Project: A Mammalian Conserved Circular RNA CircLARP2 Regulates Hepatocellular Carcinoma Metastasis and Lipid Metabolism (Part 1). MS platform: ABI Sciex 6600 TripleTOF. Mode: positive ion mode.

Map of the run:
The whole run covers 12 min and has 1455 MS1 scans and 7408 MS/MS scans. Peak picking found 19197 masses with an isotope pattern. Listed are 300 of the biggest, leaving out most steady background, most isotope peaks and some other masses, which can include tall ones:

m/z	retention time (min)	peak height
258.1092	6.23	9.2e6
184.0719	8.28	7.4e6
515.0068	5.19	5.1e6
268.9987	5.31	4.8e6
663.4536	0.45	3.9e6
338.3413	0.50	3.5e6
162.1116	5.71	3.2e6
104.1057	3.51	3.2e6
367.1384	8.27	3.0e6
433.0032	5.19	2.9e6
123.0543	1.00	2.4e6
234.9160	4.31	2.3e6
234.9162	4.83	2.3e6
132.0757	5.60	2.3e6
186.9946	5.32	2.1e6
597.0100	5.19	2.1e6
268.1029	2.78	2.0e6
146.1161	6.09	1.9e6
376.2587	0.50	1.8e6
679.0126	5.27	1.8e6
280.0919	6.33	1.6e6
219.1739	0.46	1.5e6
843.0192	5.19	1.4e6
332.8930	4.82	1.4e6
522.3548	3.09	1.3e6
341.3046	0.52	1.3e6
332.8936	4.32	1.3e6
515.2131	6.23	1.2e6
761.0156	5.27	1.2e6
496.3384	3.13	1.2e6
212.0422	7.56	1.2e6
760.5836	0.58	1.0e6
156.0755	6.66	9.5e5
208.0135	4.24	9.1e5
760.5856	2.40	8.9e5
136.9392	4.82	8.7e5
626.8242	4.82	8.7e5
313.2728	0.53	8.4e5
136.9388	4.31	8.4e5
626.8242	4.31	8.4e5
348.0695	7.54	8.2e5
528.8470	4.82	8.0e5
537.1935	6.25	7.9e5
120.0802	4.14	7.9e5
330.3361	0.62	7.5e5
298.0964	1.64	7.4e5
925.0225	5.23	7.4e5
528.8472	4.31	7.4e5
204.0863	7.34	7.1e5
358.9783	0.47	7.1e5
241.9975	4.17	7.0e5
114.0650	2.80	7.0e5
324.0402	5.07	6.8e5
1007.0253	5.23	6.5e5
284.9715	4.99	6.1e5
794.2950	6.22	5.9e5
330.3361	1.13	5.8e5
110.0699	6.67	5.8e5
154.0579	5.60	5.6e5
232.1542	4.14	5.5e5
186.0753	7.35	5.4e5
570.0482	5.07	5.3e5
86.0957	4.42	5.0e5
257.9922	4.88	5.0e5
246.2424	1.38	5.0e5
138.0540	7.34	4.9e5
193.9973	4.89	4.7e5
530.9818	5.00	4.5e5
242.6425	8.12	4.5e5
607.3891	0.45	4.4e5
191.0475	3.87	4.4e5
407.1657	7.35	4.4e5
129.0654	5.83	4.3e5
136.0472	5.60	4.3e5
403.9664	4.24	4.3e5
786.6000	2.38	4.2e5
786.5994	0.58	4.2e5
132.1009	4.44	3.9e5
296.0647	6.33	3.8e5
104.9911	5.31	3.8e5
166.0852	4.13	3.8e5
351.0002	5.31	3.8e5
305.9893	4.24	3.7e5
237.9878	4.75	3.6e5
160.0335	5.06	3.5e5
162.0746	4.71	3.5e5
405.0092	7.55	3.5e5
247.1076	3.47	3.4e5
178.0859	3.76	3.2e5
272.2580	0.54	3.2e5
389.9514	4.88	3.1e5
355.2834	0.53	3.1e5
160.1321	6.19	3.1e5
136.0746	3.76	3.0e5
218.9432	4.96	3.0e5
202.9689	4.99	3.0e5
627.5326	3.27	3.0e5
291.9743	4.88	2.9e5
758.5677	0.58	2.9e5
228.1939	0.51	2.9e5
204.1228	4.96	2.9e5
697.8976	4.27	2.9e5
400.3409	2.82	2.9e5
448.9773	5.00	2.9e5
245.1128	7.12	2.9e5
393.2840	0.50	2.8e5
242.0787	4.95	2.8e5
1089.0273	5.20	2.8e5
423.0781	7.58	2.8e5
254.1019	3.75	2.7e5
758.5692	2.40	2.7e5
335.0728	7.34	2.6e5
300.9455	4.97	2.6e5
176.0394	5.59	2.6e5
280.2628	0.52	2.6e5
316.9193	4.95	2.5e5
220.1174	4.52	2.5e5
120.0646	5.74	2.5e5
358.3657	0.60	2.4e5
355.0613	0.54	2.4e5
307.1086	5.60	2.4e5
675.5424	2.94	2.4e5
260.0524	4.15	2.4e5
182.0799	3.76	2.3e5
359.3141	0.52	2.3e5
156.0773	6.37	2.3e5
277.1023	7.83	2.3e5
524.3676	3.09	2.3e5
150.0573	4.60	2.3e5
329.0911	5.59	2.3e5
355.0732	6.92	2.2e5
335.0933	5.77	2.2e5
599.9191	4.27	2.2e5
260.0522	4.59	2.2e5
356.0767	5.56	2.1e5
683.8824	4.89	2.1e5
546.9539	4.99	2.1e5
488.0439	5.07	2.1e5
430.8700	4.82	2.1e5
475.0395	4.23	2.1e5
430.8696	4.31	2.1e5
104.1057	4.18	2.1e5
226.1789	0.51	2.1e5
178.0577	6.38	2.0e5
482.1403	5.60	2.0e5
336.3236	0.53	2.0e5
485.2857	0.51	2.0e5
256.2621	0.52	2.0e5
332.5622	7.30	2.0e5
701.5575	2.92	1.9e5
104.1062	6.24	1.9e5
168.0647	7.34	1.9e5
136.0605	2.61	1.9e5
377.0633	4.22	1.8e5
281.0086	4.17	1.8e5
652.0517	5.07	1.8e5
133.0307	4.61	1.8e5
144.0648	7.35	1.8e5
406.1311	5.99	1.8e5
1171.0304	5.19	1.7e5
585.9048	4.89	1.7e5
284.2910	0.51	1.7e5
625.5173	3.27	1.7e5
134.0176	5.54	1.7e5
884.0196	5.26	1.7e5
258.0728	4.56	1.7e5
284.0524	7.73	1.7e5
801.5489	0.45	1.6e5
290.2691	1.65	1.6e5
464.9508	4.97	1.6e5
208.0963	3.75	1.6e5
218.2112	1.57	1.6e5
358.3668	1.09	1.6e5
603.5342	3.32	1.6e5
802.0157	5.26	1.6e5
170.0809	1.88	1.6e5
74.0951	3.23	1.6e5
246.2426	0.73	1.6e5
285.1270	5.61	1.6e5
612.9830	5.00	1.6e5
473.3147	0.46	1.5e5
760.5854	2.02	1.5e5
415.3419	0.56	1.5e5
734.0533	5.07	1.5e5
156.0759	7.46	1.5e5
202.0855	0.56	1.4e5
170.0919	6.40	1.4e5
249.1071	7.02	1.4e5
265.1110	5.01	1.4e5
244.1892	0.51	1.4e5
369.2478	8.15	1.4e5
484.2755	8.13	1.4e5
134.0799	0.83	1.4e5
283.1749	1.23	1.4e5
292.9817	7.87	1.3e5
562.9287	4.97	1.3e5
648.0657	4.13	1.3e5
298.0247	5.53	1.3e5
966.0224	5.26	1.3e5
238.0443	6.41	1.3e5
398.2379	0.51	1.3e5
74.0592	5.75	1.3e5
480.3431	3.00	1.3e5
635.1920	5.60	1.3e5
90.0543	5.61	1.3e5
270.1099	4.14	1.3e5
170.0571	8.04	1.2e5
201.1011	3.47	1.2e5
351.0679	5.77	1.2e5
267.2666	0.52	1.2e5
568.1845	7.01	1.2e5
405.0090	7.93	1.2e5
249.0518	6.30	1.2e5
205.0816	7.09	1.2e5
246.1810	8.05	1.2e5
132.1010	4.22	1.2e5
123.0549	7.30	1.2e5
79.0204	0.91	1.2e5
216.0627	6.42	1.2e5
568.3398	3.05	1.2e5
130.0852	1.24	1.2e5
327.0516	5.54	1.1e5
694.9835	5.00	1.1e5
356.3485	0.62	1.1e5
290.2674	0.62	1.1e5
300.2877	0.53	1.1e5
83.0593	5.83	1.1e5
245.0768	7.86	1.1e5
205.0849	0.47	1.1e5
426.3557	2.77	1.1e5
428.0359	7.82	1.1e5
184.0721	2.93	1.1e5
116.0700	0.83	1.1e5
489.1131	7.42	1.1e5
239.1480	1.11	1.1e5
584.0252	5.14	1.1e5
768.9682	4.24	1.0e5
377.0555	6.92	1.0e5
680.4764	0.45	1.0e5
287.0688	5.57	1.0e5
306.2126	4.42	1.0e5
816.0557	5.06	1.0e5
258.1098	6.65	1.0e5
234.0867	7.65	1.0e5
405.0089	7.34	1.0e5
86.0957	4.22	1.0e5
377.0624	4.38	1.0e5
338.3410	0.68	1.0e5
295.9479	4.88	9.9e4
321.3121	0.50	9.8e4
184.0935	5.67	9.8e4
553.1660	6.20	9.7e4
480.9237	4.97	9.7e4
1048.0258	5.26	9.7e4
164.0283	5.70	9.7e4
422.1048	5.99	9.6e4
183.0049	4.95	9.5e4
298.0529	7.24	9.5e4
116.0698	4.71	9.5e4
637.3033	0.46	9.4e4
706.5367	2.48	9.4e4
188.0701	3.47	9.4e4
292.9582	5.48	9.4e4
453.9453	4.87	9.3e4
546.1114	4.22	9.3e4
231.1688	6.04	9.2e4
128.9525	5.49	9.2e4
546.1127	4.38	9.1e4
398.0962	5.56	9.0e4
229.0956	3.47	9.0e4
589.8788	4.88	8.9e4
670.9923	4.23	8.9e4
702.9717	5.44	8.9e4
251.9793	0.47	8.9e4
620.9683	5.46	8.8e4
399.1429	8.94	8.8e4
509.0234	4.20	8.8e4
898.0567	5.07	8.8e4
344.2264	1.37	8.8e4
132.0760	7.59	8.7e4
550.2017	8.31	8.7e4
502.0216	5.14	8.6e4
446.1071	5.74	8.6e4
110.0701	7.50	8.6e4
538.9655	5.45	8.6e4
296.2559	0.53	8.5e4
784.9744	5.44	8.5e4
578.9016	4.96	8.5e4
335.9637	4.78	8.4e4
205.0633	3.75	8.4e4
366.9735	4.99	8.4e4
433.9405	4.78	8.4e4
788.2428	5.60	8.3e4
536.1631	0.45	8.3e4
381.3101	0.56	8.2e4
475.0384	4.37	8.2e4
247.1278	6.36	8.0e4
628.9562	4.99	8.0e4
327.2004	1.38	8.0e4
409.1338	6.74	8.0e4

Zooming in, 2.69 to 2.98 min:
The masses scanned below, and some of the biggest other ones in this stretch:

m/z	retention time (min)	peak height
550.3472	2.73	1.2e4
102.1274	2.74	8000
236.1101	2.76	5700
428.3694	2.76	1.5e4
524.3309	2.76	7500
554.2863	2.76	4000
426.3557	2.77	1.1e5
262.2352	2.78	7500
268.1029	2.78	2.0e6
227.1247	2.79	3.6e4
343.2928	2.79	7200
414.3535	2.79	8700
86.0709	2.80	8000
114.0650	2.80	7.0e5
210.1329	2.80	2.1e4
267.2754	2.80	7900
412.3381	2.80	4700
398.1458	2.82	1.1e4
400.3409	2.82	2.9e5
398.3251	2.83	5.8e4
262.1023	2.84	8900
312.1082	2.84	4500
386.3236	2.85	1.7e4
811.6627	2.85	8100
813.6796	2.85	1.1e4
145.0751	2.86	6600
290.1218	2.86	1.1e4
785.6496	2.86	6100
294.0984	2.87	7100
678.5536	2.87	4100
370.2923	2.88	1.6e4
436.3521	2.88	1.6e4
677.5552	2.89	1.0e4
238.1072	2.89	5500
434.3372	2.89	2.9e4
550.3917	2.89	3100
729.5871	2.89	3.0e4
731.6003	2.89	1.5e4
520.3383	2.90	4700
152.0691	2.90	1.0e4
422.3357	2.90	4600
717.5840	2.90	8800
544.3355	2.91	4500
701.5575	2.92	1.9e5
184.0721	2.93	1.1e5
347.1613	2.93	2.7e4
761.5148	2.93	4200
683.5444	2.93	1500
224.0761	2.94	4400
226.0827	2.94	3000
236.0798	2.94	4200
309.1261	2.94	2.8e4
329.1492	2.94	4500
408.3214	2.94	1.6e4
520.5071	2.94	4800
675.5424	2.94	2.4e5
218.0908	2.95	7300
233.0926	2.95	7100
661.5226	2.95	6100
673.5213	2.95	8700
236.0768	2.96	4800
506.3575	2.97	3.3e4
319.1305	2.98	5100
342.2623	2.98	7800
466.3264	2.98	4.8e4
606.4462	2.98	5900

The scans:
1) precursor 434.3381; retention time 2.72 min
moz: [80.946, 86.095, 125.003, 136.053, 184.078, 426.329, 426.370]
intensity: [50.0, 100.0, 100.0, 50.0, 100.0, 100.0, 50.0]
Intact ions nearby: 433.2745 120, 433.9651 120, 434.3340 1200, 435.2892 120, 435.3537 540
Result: Likely formula C23H48NO4P ([M+H]+, ion C23H49NO4P+).

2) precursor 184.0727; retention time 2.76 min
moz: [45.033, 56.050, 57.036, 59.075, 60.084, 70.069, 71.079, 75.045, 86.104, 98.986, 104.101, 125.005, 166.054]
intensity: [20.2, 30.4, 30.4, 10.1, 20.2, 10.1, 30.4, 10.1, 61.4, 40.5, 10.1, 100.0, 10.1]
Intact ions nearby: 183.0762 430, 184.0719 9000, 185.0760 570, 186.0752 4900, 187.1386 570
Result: Composition C5H15NO4P+; not identified further. May be an in-source fragment. Much of the strong signal is not assigned to this ion.

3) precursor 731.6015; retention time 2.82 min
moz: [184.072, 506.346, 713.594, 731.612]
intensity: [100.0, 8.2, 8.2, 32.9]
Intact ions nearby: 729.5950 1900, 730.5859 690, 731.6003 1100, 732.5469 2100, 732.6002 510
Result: Composition C41H84N2O6P+; not identified further. Estimated probability 0.94. Class: Sphingolipids.
Fragment ions:
184.072 C5H15NO4P+
713.594 C41H82N2O5P+ (H2O lost)
731.612 precursor

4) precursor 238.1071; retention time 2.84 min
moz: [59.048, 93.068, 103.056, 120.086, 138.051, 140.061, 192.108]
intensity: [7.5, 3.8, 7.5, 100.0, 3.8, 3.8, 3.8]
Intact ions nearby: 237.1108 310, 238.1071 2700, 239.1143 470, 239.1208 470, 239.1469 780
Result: Composition C12H16NO4+; not identified further. A better scan would help confirm this. Much of the strong signal is not assigned to this ion.

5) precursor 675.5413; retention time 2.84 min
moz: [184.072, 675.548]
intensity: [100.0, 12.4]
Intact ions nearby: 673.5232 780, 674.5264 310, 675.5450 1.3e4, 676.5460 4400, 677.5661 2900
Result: Composition C37H76N2O6P+; not identified further. A better scan would help confirm this. Estimated probability 0.98.
Fragment ions:
184.072 C5H15NO4P+
675.548 precursor

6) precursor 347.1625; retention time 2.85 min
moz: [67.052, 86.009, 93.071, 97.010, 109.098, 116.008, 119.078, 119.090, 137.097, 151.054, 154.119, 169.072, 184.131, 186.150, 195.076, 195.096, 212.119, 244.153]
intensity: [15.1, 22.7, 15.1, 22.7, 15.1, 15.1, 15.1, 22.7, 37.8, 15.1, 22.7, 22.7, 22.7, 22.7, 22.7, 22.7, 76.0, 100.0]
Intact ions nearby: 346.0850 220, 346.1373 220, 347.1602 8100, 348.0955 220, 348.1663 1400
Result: By mass alone: 137.097 C9H13O+, 93.071 C7H9+. No formula scored well. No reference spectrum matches.

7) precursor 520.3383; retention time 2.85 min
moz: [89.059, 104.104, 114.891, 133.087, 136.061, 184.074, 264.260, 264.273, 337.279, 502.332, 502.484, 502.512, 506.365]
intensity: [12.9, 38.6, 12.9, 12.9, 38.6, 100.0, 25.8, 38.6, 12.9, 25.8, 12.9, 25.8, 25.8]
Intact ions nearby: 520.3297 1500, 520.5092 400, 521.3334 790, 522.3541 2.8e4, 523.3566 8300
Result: Composition C26H51NO7P+; not identified further.

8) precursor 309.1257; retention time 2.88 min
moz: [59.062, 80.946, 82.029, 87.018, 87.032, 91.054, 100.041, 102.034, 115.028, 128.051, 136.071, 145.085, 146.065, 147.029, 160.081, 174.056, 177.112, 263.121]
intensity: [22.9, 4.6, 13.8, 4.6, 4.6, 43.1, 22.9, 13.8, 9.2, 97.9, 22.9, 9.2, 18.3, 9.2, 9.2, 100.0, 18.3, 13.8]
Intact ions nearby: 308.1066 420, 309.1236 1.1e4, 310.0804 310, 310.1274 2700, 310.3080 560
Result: [M+H]+ of C15H20N2O3S, probably benzylpenilloic acid, CC1(C)SC(CNC(=O)Cc2ccccc2)NC1C(=O)O. Estimated probability 0.75.
Ranked candidates for C15H20N2O3S [M+H]+:
benzylpenilloic acid, CC1(C)SC(CNC(=O)Cc2ccccc2)NC1C(=O)O 75%
other 25%
Fragment ions:
82.029 C4H4NO+
87.018 C2H3N2O2+
91.054 C7H7+ benzyl/tropylium
102.034 C7H4N+
128.051 C9H6N+
145.085 C7H13O3+
174.056 C7H12NO2S+ (piece *CC1NC(C(=O)O)C(C)(C)S1)
263.121 C14H19N2OS+ (CH2O2 lost)

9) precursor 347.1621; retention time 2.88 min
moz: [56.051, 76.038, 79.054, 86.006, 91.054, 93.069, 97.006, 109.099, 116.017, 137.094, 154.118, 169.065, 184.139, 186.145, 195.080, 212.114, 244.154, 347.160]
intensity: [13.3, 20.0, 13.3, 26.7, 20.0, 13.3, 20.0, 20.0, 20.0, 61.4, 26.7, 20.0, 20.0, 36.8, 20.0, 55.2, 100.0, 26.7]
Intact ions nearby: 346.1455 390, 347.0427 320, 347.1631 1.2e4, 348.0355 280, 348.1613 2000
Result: By mass alone: 79.054 C6H7+, 76.038 C2H6NO2+. No formula scored well. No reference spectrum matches.

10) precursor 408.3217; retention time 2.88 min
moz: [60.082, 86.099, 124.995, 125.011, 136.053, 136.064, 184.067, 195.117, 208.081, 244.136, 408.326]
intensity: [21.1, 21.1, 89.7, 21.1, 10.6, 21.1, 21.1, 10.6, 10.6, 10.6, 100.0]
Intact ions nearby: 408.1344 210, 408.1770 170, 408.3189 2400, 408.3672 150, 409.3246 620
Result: Composition C21H47NO4P+; not identified further.

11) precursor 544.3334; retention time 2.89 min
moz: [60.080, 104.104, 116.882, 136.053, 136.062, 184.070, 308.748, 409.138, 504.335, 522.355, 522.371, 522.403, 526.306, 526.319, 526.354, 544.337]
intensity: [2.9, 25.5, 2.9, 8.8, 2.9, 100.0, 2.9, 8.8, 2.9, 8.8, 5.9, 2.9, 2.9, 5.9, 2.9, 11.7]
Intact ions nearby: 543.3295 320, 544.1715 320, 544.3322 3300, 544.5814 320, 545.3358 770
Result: Composition C28H51NO7P+; not identified further. A better scan would help confirm this.

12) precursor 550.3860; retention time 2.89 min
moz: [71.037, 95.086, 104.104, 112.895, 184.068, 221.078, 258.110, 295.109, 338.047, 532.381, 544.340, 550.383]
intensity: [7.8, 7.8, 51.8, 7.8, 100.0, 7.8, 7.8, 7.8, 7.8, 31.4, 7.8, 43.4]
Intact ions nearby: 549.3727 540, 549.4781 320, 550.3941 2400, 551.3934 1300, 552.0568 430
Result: Composition C28H57NO7P+; not identified further. A better scan would help confirm this.

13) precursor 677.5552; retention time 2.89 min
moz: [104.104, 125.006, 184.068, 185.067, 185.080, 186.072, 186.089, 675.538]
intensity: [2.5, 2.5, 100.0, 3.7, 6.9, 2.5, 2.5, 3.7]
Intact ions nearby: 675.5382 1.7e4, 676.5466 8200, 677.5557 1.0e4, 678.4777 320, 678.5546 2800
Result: Best ion formula, uncertain: C37H78N2O6P+. A better scan would help confirm this.

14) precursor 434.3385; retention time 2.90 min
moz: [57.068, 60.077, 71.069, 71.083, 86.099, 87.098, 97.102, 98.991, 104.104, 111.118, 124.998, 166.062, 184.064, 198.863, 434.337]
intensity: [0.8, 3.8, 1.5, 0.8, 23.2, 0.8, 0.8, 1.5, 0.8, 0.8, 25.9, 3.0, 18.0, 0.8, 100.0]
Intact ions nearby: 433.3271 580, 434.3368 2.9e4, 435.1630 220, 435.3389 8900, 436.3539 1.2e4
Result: Composition C23H49NO4P+; not identified further. A better scan would help confirm this. Estimated probability 0.94.
Ranked candidates for C23H48NO4P [M+H]+:
oleylphosphocholine, CCCCCCCCC=CCCCCCCCCOP(=O)([O-])OCC[N+](C)(C)C 27%
other 73%
Fragment ions:
124.998 C2H6O4P+
166.062 C5H13NO3P+
434.337 precursor

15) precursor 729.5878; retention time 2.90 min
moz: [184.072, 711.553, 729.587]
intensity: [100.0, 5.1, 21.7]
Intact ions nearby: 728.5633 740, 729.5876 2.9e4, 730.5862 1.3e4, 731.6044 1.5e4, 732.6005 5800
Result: Likely the lipid SM 36:2;O2 (C41H81N2O6P, [M+H]+). A better scan would help confirm this. Estimated probability 0.83.
Fragment ions:
184.072 C5H15NO4P+
729.587 precursor

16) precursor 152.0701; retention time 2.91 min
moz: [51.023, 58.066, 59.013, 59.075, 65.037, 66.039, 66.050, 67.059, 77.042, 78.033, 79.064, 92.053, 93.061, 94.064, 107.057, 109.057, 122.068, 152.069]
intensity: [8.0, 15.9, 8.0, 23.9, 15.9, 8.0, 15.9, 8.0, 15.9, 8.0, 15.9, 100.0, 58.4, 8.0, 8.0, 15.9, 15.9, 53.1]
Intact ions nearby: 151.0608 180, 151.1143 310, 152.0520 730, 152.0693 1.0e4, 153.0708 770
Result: Composition C8H10NO2+; not identified further. Much of the strong signal is not assigned to this ion.

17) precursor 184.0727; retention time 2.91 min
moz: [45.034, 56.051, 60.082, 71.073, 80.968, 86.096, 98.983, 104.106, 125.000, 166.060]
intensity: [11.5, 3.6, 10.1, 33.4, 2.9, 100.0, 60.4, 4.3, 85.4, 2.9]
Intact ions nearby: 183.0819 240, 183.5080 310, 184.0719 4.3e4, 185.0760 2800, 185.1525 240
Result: Appears at about the same time as scan 5, whose fragments include this mass, so it may be a piece broken off in the ion source. From this scan alone: Composition C5H15NO4P+; not identified further. May be an in-source fragment. Estimated probability 1.00.
Fragment ions:
45.034 C2H5O+
60.082 C3H10N+
86.096 C5H12N+ (H3PO4 lost)
98.983 H4O4P+ (C5H11N lost)
104.106 C5H14NO+ (HPO3 lost)
125.000 C2H6O4P+ (C3H9N lost)

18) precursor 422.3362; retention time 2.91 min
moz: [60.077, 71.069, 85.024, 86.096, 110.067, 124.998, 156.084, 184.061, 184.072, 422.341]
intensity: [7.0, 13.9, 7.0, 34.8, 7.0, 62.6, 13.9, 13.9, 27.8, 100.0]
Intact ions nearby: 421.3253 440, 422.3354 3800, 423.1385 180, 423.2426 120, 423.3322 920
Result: Tentatively 3-[hexadecoxy(hydroxy)phosphoryl]oxypropyl-trimethylazanium, CCCCCCCCCCCCCCCCOP(=O)([O-])OCCC[N+](C)(C)C or a related isomer (C22H48NO4P, [M+H]+). Estimated probability 0.51. Class: Organonitrogen compounds.
Fragment ions:
86.096 C5H12N+
124.998 C2H6O4P+
184.072 C5H15NO4P+
422.341 precursor

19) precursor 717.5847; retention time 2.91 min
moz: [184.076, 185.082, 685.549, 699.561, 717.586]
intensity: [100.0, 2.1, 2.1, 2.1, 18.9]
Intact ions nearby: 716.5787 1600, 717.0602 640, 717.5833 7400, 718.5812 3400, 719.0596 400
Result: [M+H]+ of SM 35:1;O2, C40H81N2O6P. Estimated probability 0.96.
Fragment ions:
184.076 C12H10NO+
717.586 precursor

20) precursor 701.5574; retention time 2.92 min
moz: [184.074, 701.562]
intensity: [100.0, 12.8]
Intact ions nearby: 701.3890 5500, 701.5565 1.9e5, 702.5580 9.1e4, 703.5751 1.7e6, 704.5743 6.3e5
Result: [M+H]+ of SM 34:2;O2, C39H77N2O6P. Estimated probability 0.99.

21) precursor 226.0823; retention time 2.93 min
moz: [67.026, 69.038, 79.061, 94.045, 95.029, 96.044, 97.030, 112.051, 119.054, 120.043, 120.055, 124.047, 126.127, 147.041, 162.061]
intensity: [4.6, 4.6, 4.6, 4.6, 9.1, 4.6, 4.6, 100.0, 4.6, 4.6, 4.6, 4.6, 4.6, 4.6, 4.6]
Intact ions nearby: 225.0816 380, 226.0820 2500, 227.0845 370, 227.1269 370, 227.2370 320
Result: Best ion formula, uncertain: C9H12N3O4+. Estimated probability 0.85.
Fragment ions:
96.044 C5H6NO+
120.043 C7H6NO+
120.055 C6H6N3+

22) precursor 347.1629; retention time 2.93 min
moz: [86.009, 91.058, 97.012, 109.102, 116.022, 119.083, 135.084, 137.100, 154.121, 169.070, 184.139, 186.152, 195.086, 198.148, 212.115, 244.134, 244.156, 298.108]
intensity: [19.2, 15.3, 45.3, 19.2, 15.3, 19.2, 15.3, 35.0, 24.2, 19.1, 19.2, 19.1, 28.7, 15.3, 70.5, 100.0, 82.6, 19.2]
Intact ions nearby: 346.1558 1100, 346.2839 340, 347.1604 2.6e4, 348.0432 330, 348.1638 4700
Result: By mass alone: 109.102 C8H13+. No formula scored well. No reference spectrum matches.

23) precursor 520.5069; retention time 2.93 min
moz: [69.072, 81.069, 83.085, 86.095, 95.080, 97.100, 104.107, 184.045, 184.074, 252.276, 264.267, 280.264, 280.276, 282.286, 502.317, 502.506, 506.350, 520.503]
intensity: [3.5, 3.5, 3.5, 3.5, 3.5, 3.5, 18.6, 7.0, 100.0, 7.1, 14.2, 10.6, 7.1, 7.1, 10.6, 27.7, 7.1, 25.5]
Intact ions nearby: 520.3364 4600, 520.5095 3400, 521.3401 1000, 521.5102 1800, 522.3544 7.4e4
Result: Candidate ion formulas, none certain: C34H66NO2+, score 0.56. If C34H66NO2+: assigned ions: 280.264 C18H34NO+, 264.267 C18H34N+, 104.107 C5H14NO+. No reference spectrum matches. The spectrum may be mixed.

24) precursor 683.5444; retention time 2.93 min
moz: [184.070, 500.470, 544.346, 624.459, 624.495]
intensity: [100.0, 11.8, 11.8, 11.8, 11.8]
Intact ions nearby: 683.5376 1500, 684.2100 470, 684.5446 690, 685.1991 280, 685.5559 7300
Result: Best ion formula, uncertain: C39H76N2O5P+.

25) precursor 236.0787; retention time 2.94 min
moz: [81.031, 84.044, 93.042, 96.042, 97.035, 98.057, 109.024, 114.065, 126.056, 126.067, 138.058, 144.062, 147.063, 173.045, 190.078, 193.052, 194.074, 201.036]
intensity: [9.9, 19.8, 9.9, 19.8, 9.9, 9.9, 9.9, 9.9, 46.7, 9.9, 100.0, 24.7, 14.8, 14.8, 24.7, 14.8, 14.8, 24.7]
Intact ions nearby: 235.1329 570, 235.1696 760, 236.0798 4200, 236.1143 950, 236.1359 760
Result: Best ion formula, uncertain: C9H10N5O3+. A better scan would help confirm this. Much of the strong signal is not assigned to this ion.

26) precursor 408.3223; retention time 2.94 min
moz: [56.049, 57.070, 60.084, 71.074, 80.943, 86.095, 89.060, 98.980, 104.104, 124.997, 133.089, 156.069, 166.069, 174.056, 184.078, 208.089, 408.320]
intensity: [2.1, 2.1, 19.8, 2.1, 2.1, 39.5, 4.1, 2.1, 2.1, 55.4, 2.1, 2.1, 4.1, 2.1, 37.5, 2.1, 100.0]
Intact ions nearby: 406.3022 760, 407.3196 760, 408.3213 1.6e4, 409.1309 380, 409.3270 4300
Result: Composition C21H47NO4P+; not identified further. A better scan would help confirm this. Much of the strong signal is not assigned to this ion.

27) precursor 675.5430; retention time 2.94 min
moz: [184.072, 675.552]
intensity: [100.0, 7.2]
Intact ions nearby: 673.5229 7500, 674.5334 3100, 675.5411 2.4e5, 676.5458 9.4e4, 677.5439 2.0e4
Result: Composition C37H76N2O6P+; not identified further. A better scan would help confirm this. Estimated probability 0.98.
Fragment ions:
184.072 C5H15NO4P+

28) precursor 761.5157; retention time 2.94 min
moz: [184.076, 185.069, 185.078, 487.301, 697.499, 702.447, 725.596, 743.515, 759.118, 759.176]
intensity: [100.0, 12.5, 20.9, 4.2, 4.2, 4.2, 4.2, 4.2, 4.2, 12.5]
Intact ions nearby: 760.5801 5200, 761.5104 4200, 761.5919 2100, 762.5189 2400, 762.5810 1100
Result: Tentatively the lipid SM 38:8;O3 (C43H73N2O7P, [M+H]+). A better scan would help confirm this. Estimated probability 0.69.
Fragment ions:
184.076 C12H10NO+
185.069 C4H14N2O4P+
702.447 C40H65NO7P+ (C3H9N lost)
743.515 C43H72N2O6P+ (H2O lost)

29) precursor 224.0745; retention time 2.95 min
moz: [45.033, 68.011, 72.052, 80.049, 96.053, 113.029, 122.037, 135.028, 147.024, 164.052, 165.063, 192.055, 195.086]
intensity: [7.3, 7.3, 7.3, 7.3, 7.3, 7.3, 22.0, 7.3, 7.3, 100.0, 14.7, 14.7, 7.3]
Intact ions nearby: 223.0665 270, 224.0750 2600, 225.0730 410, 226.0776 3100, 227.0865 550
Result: Mass differences fit C2H4O2 to 164.052. By mass alone: 45.033 C2H5O+. Candidate ion formulas, none certain: C11H14NO2S+, score 0.44. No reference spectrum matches.

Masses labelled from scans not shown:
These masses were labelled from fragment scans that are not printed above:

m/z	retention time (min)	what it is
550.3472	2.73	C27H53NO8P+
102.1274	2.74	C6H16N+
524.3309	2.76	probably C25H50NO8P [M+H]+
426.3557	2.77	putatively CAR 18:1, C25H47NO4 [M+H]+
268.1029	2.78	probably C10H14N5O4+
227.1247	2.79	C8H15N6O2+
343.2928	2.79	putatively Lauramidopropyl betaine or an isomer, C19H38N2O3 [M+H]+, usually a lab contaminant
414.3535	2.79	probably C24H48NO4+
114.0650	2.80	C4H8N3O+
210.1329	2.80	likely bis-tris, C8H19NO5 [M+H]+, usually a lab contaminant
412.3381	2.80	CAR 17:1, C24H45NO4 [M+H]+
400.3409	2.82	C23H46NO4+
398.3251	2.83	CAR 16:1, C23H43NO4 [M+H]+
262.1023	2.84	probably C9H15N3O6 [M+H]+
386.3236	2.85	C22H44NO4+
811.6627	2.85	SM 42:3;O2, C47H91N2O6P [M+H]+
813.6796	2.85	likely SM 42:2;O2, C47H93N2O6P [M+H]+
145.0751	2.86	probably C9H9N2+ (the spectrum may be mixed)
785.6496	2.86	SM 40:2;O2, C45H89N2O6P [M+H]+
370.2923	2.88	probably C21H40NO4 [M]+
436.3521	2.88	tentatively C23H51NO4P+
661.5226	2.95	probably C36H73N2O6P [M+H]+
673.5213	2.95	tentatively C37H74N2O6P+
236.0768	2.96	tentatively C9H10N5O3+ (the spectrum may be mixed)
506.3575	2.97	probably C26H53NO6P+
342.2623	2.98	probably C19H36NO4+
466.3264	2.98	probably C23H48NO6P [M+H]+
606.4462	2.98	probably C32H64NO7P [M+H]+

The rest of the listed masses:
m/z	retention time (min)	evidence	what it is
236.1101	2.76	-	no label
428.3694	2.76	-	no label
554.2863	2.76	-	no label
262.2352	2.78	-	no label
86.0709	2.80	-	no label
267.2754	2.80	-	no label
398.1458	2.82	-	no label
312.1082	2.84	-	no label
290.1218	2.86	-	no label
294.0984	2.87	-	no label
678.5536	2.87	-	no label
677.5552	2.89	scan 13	tentatively C37H78N2O6P+
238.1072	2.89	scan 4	probably C12H16NO4+ (the spectrum may be mixed)
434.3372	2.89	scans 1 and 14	probably C23H48NO4P [M+H]+
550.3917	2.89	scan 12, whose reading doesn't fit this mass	no label
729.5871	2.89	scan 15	likely SM 36:2;O2, C41H81N2O6P [M+H]+
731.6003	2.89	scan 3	C41H84N2O6P+
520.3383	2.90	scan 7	probably C26H51NO7P+
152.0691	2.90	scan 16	probably C8H10NO2+ (the spectrum may be mixed)
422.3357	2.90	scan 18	tentatively 3-[hexadecoxy(hydroxy)phosphoryl]oxypropyl-trimethylazanium or an isomer, C22H48NO4P [M+H]+
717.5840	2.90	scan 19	SM 35:1;O2, C40H81N2O6P [M+H]+
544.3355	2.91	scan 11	probably C28H51NO7P+
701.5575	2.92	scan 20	SM 34:2;O2, C39H77N2O6P [M+H]+
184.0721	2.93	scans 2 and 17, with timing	C5H15NO4P+, probably an in-source fragment of the molecule that gives 675.5424 (C37H76N2O6P+)
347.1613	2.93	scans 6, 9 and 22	no label
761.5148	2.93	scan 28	tentatively SM 38:8;O3, C43H73N2O7P [M+H]+
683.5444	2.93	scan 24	tentatively C39H76N2O5P+
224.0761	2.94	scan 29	no label
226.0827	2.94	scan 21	tentatively C9H12N3O4+
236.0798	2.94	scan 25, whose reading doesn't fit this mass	no label
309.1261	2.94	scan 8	likely benzylpenilloic acid, C15H20N2O3S [M+H]+
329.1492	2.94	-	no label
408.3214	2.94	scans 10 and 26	probably C21H47NO4P+
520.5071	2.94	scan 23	no label
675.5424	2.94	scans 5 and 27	probably C37H76N2O6P+
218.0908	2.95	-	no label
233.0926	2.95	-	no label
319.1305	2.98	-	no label